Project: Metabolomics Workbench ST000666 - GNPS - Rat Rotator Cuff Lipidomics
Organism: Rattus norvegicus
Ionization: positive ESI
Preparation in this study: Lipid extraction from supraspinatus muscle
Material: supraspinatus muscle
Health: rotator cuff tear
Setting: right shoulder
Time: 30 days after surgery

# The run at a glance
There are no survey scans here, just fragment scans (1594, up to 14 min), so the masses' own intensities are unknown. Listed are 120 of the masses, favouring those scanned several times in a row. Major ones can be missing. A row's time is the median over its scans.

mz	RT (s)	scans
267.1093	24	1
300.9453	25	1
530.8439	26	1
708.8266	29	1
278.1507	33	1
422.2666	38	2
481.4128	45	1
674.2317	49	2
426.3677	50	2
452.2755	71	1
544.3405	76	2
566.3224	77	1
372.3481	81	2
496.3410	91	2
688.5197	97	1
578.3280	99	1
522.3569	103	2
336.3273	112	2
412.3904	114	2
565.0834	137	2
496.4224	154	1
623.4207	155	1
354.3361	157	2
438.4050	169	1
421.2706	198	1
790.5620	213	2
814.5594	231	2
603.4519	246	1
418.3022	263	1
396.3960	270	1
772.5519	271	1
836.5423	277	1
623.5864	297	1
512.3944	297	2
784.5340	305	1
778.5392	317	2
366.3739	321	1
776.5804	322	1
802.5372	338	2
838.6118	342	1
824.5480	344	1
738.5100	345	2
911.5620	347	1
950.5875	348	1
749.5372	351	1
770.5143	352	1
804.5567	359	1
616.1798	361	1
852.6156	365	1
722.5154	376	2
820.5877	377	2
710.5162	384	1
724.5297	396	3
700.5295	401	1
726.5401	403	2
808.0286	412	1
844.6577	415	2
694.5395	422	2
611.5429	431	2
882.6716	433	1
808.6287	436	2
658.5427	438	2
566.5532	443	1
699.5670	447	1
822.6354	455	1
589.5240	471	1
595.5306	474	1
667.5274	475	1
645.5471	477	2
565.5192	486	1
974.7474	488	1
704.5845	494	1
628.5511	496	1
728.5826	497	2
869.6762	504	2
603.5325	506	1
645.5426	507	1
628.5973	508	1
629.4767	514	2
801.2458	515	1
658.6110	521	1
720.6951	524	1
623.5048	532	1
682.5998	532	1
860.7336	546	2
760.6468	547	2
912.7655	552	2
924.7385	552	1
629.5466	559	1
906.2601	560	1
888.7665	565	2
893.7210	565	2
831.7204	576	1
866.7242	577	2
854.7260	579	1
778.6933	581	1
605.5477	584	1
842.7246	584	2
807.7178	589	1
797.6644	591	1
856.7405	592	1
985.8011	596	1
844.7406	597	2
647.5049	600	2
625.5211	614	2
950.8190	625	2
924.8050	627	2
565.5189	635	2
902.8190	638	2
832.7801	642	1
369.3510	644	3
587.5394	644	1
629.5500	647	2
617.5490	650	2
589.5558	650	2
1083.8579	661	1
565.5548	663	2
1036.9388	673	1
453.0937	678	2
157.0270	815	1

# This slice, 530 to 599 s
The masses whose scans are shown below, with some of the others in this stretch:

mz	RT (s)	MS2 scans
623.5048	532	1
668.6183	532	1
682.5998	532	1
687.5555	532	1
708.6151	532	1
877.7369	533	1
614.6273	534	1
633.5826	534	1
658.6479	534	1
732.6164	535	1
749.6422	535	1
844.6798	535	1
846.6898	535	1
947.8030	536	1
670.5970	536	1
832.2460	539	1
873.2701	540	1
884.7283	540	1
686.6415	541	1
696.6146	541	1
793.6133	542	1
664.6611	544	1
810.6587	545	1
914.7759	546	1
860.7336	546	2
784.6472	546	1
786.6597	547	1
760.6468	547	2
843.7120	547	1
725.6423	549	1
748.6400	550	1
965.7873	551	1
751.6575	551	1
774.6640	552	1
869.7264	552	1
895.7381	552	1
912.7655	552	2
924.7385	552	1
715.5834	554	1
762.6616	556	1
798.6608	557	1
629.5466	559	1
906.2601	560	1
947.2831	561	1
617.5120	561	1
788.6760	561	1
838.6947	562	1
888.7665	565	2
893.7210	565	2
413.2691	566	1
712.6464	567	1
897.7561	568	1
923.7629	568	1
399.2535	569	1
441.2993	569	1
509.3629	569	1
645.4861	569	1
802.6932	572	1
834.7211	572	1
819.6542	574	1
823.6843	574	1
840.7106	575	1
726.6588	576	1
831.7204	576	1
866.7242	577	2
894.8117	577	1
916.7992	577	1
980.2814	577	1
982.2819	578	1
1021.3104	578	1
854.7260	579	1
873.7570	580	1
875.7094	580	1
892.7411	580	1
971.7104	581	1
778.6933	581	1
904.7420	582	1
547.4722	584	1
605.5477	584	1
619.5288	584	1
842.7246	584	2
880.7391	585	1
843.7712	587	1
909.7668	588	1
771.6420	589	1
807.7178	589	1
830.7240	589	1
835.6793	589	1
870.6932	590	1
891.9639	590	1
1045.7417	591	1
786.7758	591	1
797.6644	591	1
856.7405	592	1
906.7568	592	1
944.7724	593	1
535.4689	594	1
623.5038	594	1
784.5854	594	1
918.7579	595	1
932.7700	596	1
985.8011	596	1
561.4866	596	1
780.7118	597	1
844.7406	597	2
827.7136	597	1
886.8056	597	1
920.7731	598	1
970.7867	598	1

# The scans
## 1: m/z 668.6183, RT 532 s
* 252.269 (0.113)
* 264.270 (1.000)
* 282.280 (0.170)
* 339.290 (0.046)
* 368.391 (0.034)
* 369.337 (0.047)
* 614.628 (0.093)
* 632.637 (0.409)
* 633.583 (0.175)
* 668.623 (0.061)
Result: Tentative composition C41H82NO5+. (p = 0.65).
Peak assignments:
  668.623 = C41H82NO5+ (precursor)
  633.583 = C41H77O4+ loss of H2O + NH3
  369.337 = C23H45O3+
  339.290 = C21H39O3+
  282.280 = C18H36NO+
  264.270 = C18H34N+
  252.269 = C17H34N+

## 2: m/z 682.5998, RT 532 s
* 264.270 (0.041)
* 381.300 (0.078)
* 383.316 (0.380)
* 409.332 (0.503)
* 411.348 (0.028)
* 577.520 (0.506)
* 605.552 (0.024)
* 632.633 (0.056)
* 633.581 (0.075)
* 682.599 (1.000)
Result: Ion C41H80NO6+, likely [M+NH4]+ of C41H76O6; structure open. (p = 0.98). Likely class: Glycerolipids.
Peak assignments:
  682.599 = C41H80NO6+ (precursor)
  605.552 = C39H73O4+ loss of C2H7NO2
  577.520 = C37H69O4+ loss of C4H11NO2
  411.348 = C25H47O4+
  409.332 = C25H45O4+
  383.316 = C23H43O4+
  381.300 = C23H41O4+
  264.270 = C18H34N+

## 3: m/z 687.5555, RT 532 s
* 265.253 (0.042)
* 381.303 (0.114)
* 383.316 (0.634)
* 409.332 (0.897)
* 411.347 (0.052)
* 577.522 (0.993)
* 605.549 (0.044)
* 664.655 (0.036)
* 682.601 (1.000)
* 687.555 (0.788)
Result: Appears at about the same time as scan 2, and together they fit one molecule, C41H76O6, as [M+NH4]+ there and [M+Na]+ here. The ion is then C41H76NaO6+.
Peak assignments:
  687.555 = C41H76NaO6+ (precursor)
  577.522 = C37H69O4+ loss of C4H7NaO2
  409.332 = C25H45O4+
  381.303 = C23H41O4+
  265.253 = C18H33O+

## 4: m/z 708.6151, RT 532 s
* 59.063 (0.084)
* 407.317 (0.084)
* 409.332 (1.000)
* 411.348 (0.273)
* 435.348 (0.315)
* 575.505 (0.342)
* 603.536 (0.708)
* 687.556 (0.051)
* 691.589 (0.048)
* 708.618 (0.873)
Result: Lipid: TG 40:2 (C43H78O6, [M+NH4]+). Sum composition; the individual chains are not resolved.
Peak assignments:
  708.618 = C43H82NO6+ (precursor)
  691.589 = C43H79O6+ loss of NH3
  603.536 = C39H71O4+ loss of C4H11NO2
  575.505 = C37H67O4+ loss of C6H15NO2
  435.348 = C27H47O4+
  411.348 = C25H47O4+
  409.332 = C25H45O4+
  407.317 = C25H43O4+

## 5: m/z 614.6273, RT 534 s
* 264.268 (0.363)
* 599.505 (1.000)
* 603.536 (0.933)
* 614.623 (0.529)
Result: Reads as inorganic or metal-containing ion. (p = 0.65)

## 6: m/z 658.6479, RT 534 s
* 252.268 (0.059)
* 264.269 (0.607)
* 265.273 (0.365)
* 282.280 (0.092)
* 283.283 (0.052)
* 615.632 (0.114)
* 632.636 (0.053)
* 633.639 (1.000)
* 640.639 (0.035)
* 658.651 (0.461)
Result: Cer 18:1;O2/26:1, C44H85NO3, [M+H-H2O]+; ceramide by its class-specific fragments. Double-bond positions are not determined.
Peak assignments:
  658.651 = C44H84NO2+ (precursor)
  632.636 = C42H82NO2+ loss of C2H2
  282.280 = C18H36NO+
  264.269 = C18H34N+
  252.268 = C17H34N+

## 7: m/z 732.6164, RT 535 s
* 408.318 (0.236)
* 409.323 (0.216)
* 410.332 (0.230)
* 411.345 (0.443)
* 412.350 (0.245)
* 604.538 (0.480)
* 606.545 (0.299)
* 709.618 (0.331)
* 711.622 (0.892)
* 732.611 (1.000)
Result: Tentative composition C45H82NO6+. A better scan would help confirm this.

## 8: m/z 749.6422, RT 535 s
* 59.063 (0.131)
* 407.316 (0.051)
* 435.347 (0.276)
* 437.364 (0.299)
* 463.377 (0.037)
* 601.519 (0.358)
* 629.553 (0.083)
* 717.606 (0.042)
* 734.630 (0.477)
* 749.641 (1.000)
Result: The ion is C45H85N2O6+. Another ion of the same compound would help confirm this. (p = 0.91).
Peak assignments:
  749.641 = C45H85N2O6+ (precursor)
  629.553 = C41H73O4+ loss of C4H12N2O2
  437.364 = C27H49O4+
  435.347 = C27H47O4+
  407.316 = C25H43O4+

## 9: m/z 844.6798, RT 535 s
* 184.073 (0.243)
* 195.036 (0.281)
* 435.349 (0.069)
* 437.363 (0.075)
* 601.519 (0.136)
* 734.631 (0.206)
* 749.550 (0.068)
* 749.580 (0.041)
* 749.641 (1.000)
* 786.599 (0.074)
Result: Ion C48H95NO8P+, likely [M+H]+ of C48H94NO8P; structure open. (p = 0.74).
Peak assignments:
  786.599 = C44H85NO8P+ loss of C4H10
  749.641 = C43H90O7P+ loss of C5H5NO
  437.363 = C27H49O4+
  435.349 = C27H47O4+
  184.073 = C5H15NO4P+

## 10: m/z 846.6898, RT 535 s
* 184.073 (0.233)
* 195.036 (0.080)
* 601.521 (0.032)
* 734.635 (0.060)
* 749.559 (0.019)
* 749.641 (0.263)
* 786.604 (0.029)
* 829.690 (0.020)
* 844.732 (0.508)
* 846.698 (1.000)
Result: Tentative composition C48H95NO8P+. What was isolated is the M+2 isotope of that ion. (p = 0.54)

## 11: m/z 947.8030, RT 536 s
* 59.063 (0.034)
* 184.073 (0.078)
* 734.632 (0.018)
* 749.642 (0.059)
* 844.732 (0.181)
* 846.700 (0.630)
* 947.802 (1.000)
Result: Tentative composition C57H107N2O8+. Another ion of the same compound would help confirm this. (p = 0.69).
Peak assignments:
  947.802 = C57H107N2O8+ (precursor)
  846.700 = C52H94O8+•
  749.642 = C45H85N2O6+ loss of C12H22O2

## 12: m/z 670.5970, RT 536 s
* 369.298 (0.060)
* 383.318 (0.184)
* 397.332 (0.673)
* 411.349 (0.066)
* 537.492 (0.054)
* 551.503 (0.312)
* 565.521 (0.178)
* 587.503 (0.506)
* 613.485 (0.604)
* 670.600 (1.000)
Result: triacylglycerol; TG 37:0; C40H76O6; [M+NH4]+.
Peak assignments:
  670.600 = C40H80NO6+ (precursor)
  565.521 = C36H69O4+ loss of C4H11NO2
  551.503 = C35H67O4+ loss of C5H13NO2
  411.349 = C25H47O4+
  397.332 = C24H45O4+
  383.318 = C23H43O4+
  369.298 = C22H41O4+

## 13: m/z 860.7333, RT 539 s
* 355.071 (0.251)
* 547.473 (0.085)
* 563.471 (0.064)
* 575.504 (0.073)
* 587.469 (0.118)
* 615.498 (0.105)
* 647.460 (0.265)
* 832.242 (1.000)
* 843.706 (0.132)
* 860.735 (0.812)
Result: Tentative composition C53H98NO7+. A better scan would help confirm this.

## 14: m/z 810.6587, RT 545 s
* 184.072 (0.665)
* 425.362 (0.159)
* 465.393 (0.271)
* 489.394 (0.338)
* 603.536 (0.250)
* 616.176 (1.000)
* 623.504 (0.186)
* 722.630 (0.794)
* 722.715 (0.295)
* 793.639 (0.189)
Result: Formula only (level 4): ion C51H88NO6+; adduct uncertain.
Peak assignments:
  793.639 = C51H85O6+ loss of NH3
  722.630 = C44H84NO6+ loss of C7H4
  623.504 = C41H67O4+ loss of C10H21NO2
  603.536 = C39H71O4+
  489.394 = C31H53O4+
  465.393 = C29H53O4+
  425.362 = C26H49O4+

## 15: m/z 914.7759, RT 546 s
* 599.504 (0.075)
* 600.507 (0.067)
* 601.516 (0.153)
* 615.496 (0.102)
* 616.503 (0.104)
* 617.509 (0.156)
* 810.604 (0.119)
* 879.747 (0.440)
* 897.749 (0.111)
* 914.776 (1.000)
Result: Ion C57H104NO7+, likely [M+NH4]+ of C57H100O7; structure open. (p = 0.92). Likely class: Glycerolipids.
Peak assignments:
  914.776 = C57H104NO7+ (precursor)
  879.747 = C57H99O6+ loss of H2O + NH3
  616.503 = C39H68O5+•
  615.496 = C39H67O5+
  601.516 = C39H69O4+
  599.504 = C39H67O4+

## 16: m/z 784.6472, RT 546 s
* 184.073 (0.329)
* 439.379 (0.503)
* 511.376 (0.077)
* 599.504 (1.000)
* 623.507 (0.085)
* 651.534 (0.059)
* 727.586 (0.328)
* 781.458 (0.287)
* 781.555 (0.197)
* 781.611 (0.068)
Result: Lipid: TG 46:6 (C49H82O6, [M+NH4]+). Sum composition; the individual chains are not resolved.
Peak assignments:
  727.586 = C46H79O6+ loss of C3H7N
  651.534 = C43H71O4+ loss of C6H15NO2
  623.507 = C41H67O4+ loss of C8H19NO2
  599.504 = C39H67O4+ loss of C10H19NO2
  511.376 = C33H51O4+
  439.379 = C27H51O4+

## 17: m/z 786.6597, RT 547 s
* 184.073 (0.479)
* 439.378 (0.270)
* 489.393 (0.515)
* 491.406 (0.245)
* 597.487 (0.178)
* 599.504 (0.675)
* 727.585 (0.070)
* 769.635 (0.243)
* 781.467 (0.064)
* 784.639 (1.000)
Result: [M+NH4]+ of TG 46:5, C49H84O6 (rule-based lipid annotation).
Peak assignments:
  769.635 = C49H85O6+ loss of NH3
  727.585 = C46H79O6+ loss of C3H9N
  599.504 = C39H67O4+ loss of C10H21NO2
  597.487 = C39H65O4+ loss of C10H23NO2
  489.393 = C31H53O4+
  439.378 = C27H51O4+

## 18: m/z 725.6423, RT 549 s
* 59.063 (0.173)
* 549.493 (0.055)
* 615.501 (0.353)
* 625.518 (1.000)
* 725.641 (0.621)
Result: The ion is C43H85N2O6+. Another ion of the same compound would help confirm this. (p = 0.92).
Peak assignments:
  725.641 = C43H85N2O6+ (precursor)
  625.518 = C36H69N2O6+ loss of C7H16

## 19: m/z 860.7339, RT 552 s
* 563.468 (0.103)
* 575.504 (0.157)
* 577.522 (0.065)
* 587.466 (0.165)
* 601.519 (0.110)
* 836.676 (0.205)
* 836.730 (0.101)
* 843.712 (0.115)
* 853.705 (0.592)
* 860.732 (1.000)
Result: Tentative composition C53H98NO7+.

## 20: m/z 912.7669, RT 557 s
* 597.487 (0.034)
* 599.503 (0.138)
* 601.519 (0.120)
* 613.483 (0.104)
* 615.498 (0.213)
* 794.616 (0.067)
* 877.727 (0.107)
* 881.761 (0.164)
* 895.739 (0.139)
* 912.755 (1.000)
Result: Tentative composition C57H102NO7+.
Peak assignments:
  912.755 = C57H102NO7+ (precursor)
  895.739 = C57H99O7+ loss of NH3
  877.727 = C57H97O6+ loss of H2O + NH3
  615.498 = C39H67O5+
  613.483 = C39H65O5+
  601.519 = C39H69O4+
  599.503 = C39H67O4+
  597.487 = C39H65O4+

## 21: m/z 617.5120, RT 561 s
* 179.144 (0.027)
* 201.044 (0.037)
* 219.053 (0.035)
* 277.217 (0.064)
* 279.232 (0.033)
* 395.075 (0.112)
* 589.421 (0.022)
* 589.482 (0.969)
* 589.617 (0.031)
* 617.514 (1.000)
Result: Ranked ion formulas (unconfirmed): C34H69N2O7+, score 0.29. Precursor loses C2H4 to 589.482.

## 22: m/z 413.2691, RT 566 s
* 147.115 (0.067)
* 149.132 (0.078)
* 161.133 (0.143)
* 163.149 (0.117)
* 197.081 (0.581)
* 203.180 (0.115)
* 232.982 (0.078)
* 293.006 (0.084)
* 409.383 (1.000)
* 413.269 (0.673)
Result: Tentative composition C26H37O4+.

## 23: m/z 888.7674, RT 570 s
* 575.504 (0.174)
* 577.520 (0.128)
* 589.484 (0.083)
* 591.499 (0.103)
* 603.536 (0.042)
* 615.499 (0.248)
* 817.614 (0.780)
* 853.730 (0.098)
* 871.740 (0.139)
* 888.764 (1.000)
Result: The ion is C55H102NO7+. (p = 0.99). Likely class: Glycerolipids.
Peak assignments:
  888.764 = C55H102NO7+ (precursor)
  871.740 = C55H99O7+ loss of NH3
  853.730 = C55H97O6+ loss of H2O + NH3
  615.499 = C39H67O5+
  603.536 = C39H71O4+
  591.499 = C37H67O5+
  589.484 = C37H65O5+
  577.520 = C37H69O4+
  575.504 = C37H67O4+

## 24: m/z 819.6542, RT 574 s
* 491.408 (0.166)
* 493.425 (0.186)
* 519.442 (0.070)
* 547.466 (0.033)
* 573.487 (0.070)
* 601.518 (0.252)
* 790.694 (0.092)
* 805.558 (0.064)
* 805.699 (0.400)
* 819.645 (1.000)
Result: Tentative composition C51H88NaO6+. Another ion of the same compound would help confirm this. (p = 0.55)

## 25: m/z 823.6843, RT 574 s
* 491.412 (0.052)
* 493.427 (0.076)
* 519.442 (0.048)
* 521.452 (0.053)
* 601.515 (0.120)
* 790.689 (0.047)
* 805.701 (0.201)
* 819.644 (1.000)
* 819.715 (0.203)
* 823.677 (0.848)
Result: The ion is C53H91O6+. Another ion of the same compound would help confirm this. Much of the strong signal is not assigned to this ion.

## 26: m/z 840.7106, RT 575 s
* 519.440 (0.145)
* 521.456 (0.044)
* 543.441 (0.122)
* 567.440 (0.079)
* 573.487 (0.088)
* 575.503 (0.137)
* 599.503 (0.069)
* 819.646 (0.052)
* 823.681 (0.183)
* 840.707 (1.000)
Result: [M+NH4]+ of TG 50:6, C53H90O6 (rule-based lipid annotation).
Peak assignments:
  840.707 = C53H94NO6+ (precursor)
  823.681 = C53H91O6+ loss of NH3
  599.503 = C39H67O4+
  575.503 = C37H67O4+
  573.487 = C37H65O4+
  567.440 = C37H59O4+
  543.441 = C35H59O4+
  521.456 = C33H61O4+
  519.440 = C33H59O4+

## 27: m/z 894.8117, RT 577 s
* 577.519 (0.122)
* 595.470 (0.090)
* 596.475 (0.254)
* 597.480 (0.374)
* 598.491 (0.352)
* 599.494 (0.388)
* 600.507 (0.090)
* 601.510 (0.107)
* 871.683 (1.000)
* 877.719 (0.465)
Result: The ion is C55H108NO7+. A better scan would help confirm this.

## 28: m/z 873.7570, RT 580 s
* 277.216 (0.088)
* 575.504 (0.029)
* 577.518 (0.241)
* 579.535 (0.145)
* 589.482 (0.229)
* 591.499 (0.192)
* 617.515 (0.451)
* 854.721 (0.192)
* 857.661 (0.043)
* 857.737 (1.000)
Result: The ion is C55H101O7+. Another ion of the same compound would help confirm this. (p = 0.91).
Peak assignments:
  617.515 = C39H69O5+
  591.499 = C37H67O5+
  589.482 = C37H65O5+
  579.535 = C37H71O4+
  577.518 = C37H69O4+
  277.216 = C18H29O2+

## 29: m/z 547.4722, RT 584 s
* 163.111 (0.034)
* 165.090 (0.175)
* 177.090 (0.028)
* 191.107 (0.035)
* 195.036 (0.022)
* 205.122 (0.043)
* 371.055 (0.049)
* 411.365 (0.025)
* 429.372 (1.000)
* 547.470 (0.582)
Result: Ranked ion formulas (unconfirmed): C35H63O4+, score 0.81. Under C35H63O4+: fragments: 429.372 C29H49O2+, 205.122 C13H17O2+, 165.090 C10H13O2+.

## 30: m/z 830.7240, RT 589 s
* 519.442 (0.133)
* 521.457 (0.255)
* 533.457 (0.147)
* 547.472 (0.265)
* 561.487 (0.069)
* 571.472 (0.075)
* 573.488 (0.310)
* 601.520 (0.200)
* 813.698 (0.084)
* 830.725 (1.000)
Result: Level 3: TG 49:4 | C52H92O6 | [M+NH4]+.
Peak assignments:
  830.725 = C52H96NO6+ (precursor)
  813.698 = C52H93O6+ loss of NH3
  601.520 = C39H69O4+
  573.488 = C37H65O4+
  571.472 = C37H63O4+
  561.487 = C36H65O4+
  547.472 = C35H63O4+
  533.457 = C34H61O4+
  521.457 = C33H61O4+
  519.442 = C33H59O4+

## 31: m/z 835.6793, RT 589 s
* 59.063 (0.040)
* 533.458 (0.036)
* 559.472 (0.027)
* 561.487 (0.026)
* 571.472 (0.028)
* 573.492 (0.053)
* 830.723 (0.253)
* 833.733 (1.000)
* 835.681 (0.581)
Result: Comes out with scan 30, and together they fit one molecule, C52H92O6, as [M+NH4]+ there and [M+Na]+ here. That would make the ion C52H92NaO6+.

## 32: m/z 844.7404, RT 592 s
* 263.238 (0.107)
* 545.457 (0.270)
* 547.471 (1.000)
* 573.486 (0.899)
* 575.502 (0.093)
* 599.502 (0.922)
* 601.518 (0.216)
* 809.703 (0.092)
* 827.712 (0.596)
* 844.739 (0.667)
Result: [M+NH4]+ of TG 50:4, C53H94O6 (rule-based lipid annotation). Sum composition; the individual chains are not resolved.
Peak assignments:
  844.739 = C53H98NO6+ (precursor)
  827.712 = C53H95O6+ loss of NH3
  809.703 = C53H93O5+ loss of H2O + NH3
  601.518 = C39H69O4+
  599.502 = C39H67O4+
  575.502 = C37H67O4+
  573.486 = C37H65O4+
  547.471 = C35H63O4+
  545.457 = C35H61O4+
  263.238 = C18H31O+

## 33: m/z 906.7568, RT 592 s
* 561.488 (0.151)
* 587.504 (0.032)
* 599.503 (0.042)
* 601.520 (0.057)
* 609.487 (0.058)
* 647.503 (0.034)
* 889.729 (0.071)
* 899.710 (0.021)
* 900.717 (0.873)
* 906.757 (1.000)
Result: The ion is C58H100NO6+. A better scan would help confirm this.

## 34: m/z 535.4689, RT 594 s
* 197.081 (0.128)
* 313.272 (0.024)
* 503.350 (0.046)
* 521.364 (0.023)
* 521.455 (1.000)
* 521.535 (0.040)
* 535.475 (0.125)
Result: Ranked ion formulas (unconfirmed): C29H63N2O6+, score 0.09.

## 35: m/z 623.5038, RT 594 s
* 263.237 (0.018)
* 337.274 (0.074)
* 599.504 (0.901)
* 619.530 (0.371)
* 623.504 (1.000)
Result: Reads as inorganic or metal-containing ion. (p = 0.80)

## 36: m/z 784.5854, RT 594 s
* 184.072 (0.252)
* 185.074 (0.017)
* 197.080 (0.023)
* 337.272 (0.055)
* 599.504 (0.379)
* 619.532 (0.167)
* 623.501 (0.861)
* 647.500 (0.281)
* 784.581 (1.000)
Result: Tentative composition C44H83NO8P+. (p = 0.75).
Peak assignments:
  784.581 = C44H83NO8P+ (precursor)
  619.532 = C39H71O5+ loss of C5H12NO3P
  599.504 = C39H67O4+

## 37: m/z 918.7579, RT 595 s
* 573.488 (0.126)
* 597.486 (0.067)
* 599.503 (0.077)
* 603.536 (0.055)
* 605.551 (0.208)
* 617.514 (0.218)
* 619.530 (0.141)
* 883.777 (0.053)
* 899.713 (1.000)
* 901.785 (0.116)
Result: The ion is C59H100NO6+.

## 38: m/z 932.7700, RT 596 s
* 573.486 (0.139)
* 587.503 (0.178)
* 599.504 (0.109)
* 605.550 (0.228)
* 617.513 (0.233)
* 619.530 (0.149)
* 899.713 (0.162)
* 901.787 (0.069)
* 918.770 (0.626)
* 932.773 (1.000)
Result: Tentative composition C60H102NO6+. (p = 0.87). Likely class: Glycerolipids.
Peak assignments:
  932.773 = C60H102NO6+ (precursor)
  619.530 = C39H71O5+
  617.513 = C39H69O5+
  605.550 = C39H73O4+
  599.504 = C39H67O4+
  587.503 = C38H67O4+
  573.486 = C37H65O4+

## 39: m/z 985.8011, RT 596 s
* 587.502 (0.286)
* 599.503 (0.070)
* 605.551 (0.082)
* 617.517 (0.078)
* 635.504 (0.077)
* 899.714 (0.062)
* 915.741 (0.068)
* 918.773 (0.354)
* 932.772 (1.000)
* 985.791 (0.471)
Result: Tentative composition C63H105N2O6+. Another ion of the same compound would help confirm this. (p = 0.75).
Peak assignments:
  985.791 = C63H105N2O6+ (precursor)
  932.772 = C60H102NO6+ loss of C3H3N
  915.741 = C60H99O6+ loss of C3H6N2
  899.714 = C59H95O6+ loss of C4H10N2
  635.504 = C42H67O4+
  605.551 = C39H73O4+

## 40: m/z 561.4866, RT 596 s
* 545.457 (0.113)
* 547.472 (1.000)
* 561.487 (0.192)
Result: Tentative composition C36H65O4+. (p = 0.64).
Peak assignments:
  561.487 = C36H65O4+ (precursor)
  547.472 = C35H63O4+ loss of CH2
  545.457 = C35H61O4+ loss of CH4

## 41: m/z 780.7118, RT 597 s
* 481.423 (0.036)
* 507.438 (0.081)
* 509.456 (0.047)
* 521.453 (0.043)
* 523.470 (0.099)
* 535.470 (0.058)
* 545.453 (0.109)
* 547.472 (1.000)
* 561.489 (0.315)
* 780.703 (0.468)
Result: The ion is C48H94NO6+. Much of the strong signal is not assigned to this ion.

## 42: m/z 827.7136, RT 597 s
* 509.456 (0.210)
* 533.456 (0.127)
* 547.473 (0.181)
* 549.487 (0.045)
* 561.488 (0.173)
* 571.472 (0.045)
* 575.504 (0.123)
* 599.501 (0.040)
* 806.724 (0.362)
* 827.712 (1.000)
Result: Appears at about the same time as scan 32, and together they fit one molecule, C53H94O6, as [M+NH4]+ there and [M+H]+ here. The ion is then C53H95O6+.
Peak assignments:
  827.712 = C53H95O6+ (precursor)
  599.501 = C39H67O4+
  575.504 = C37H67O4+
  571.472 = C37H63O4+
  561.488 = C36H65O4+
  549.487 = C35H65O4+
  547.473 = C35H63O4+
  533.456 = C34H61O4+
  509.456 = C32H61O4+

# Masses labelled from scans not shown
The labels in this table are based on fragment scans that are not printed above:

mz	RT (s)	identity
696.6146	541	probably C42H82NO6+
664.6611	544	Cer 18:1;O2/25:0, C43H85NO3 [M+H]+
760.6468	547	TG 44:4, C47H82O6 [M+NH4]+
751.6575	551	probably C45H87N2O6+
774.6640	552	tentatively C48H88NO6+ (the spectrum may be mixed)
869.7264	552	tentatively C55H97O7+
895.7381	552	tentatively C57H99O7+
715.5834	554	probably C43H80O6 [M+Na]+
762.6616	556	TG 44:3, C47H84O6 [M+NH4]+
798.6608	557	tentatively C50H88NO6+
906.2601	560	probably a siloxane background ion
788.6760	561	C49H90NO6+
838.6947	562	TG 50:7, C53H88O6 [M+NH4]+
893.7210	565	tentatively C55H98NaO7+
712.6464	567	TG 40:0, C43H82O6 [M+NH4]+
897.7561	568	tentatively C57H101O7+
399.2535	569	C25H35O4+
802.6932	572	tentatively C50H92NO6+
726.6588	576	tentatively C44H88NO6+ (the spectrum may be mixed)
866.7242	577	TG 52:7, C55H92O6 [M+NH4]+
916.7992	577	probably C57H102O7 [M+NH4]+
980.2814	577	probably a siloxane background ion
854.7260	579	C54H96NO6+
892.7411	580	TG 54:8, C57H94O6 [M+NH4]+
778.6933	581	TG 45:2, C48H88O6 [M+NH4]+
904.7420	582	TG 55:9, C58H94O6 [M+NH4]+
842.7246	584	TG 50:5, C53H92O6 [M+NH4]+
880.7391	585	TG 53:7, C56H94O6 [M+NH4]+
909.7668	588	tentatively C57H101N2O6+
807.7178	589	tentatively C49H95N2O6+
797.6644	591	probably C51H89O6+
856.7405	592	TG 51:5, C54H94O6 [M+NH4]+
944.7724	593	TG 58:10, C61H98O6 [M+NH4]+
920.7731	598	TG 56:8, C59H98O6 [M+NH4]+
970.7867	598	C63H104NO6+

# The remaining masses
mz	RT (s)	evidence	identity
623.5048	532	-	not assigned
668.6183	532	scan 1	tentatively C41H82NO5+
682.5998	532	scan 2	probably C41H76O6 [M+NH4]+
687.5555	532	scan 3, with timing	probably [M+Na]+ of the molecule that gives 682.5998 (C41H76O6)
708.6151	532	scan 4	TG 40:2, C43H78O6 [M+NH4]+
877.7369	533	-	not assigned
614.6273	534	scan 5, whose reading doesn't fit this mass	not assigned
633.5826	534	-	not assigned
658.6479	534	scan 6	Cer 18:1;O2/26:1, C44H85NO3 [M+H-H2O]+
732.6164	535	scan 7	tentatively C45H82NO6+
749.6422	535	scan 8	probably C45H85N2O6+
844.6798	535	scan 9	probably C48H94NO8P [M+H]+
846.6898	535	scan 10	perhaps an isotope peak of C48H95NO8P+
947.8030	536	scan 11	tentatively C57H107N2O8+
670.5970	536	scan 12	TG 37:0, C40H76O6 [M+NH4]+
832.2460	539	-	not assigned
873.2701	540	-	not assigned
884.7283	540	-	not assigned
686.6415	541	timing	probably [M+Na]+ of the molecule that gives 664.6611 (Cer 18:1;O2/25:0)
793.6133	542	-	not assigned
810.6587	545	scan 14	C51H88NO6+
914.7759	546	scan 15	probably C57H100O7 [M+NH4]+
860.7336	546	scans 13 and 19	tentatively C53H98NO7+
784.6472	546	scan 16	TG 46:6, C49H82O6 [M+NH4]+
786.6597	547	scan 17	TG 46:5, C49H84O6 [M+NH4]+
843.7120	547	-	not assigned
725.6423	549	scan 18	probably C43H85N2O6+
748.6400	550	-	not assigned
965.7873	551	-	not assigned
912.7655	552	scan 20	tentatively C57H102NO7+
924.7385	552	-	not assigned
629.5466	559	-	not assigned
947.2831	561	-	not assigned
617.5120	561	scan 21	not assigned
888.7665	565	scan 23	C55H102NO7+
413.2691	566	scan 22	tentatively C26H37O4+
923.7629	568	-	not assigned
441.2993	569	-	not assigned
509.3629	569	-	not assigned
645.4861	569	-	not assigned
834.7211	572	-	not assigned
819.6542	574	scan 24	tentatively C51H88NaO6+
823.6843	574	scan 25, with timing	probably [M+H]+ of the molecule that gives 840.7106 (TG 50:6)
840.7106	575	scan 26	TG 50:6, C53H90O6 [M+NH4]+
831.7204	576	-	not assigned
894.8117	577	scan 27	probably C55H108NO7+
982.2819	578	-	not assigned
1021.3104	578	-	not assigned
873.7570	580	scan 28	probably C55H101O7+
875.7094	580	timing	probably [M+H]+ of the molecule that gives 892.7411 (TG 54:8)
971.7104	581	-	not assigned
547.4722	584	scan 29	not assigned
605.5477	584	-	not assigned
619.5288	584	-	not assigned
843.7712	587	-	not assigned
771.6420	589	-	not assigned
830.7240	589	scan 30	TG 49:4, C52H92O6 [M+NH4]+
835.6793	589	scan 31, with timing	probably [M+Na]+ of the molecule that gives 830.7240 (TG 49:4)
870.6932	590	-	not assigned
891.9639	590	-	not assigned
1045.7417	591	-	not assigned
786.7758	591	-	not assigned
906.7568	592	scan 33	probably C58H100NO6+
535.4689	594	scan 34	not assigned
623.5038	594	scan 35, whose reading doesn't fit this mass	not assigned
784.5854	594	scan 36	tentatively C44H83NO8P+
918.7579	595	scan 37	probably C59H100NO6+
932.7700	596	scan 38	tentatively C60H102NO6+
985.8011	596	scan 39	tentatively C63H105N2O6+
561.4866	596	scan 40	tentatively C36H65O4+
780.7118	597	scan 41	probably C48H94NO6+ (the spectrum may be mixed)
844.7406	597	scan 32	TG 50:4, C53H94O6 [M+NH4]+
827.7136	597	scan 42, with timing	probably [M+H]+ of the molecule that gives 844.7406 (TG 50:4)
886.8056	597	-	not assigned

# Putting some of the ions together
- At 532 s, 2 masses probably come from one molecule, C41H76O6: 682.5998 [M+NH4]+ and 687.5555 [M+Na]+.
- At 544 s, 2 masses probably come from one molecule, Cer 18:1;O2/25:0 (C43H85NO3): 664.6611 [M+H]+ and 686.6415 [M+Na]+.
- At 575 s, 2 masses probably come from one molecule, TG 50:6 (C53H90O6): 840.7106 [M+NH4]+ and 823.6843 [M+H]+.
- At 580 s, 2 masses probably come from one molecule, TG 54:8 (C57H94O6): 892.7411 [M+NH4]+ and 875.7094 [M+H]+.
- At 589 s, 2 masses probably come from one molecule, TG 49:4 (C52H92O6): 830.7240 [M+NH4]+ and 835.6793 [M+Na]+.
- At 597 s, 2 masses probably come from one molecule, TG 50:4 (C53H94O6): 844.7406 [M+NH4]+ and 827.7136 [M+H]+.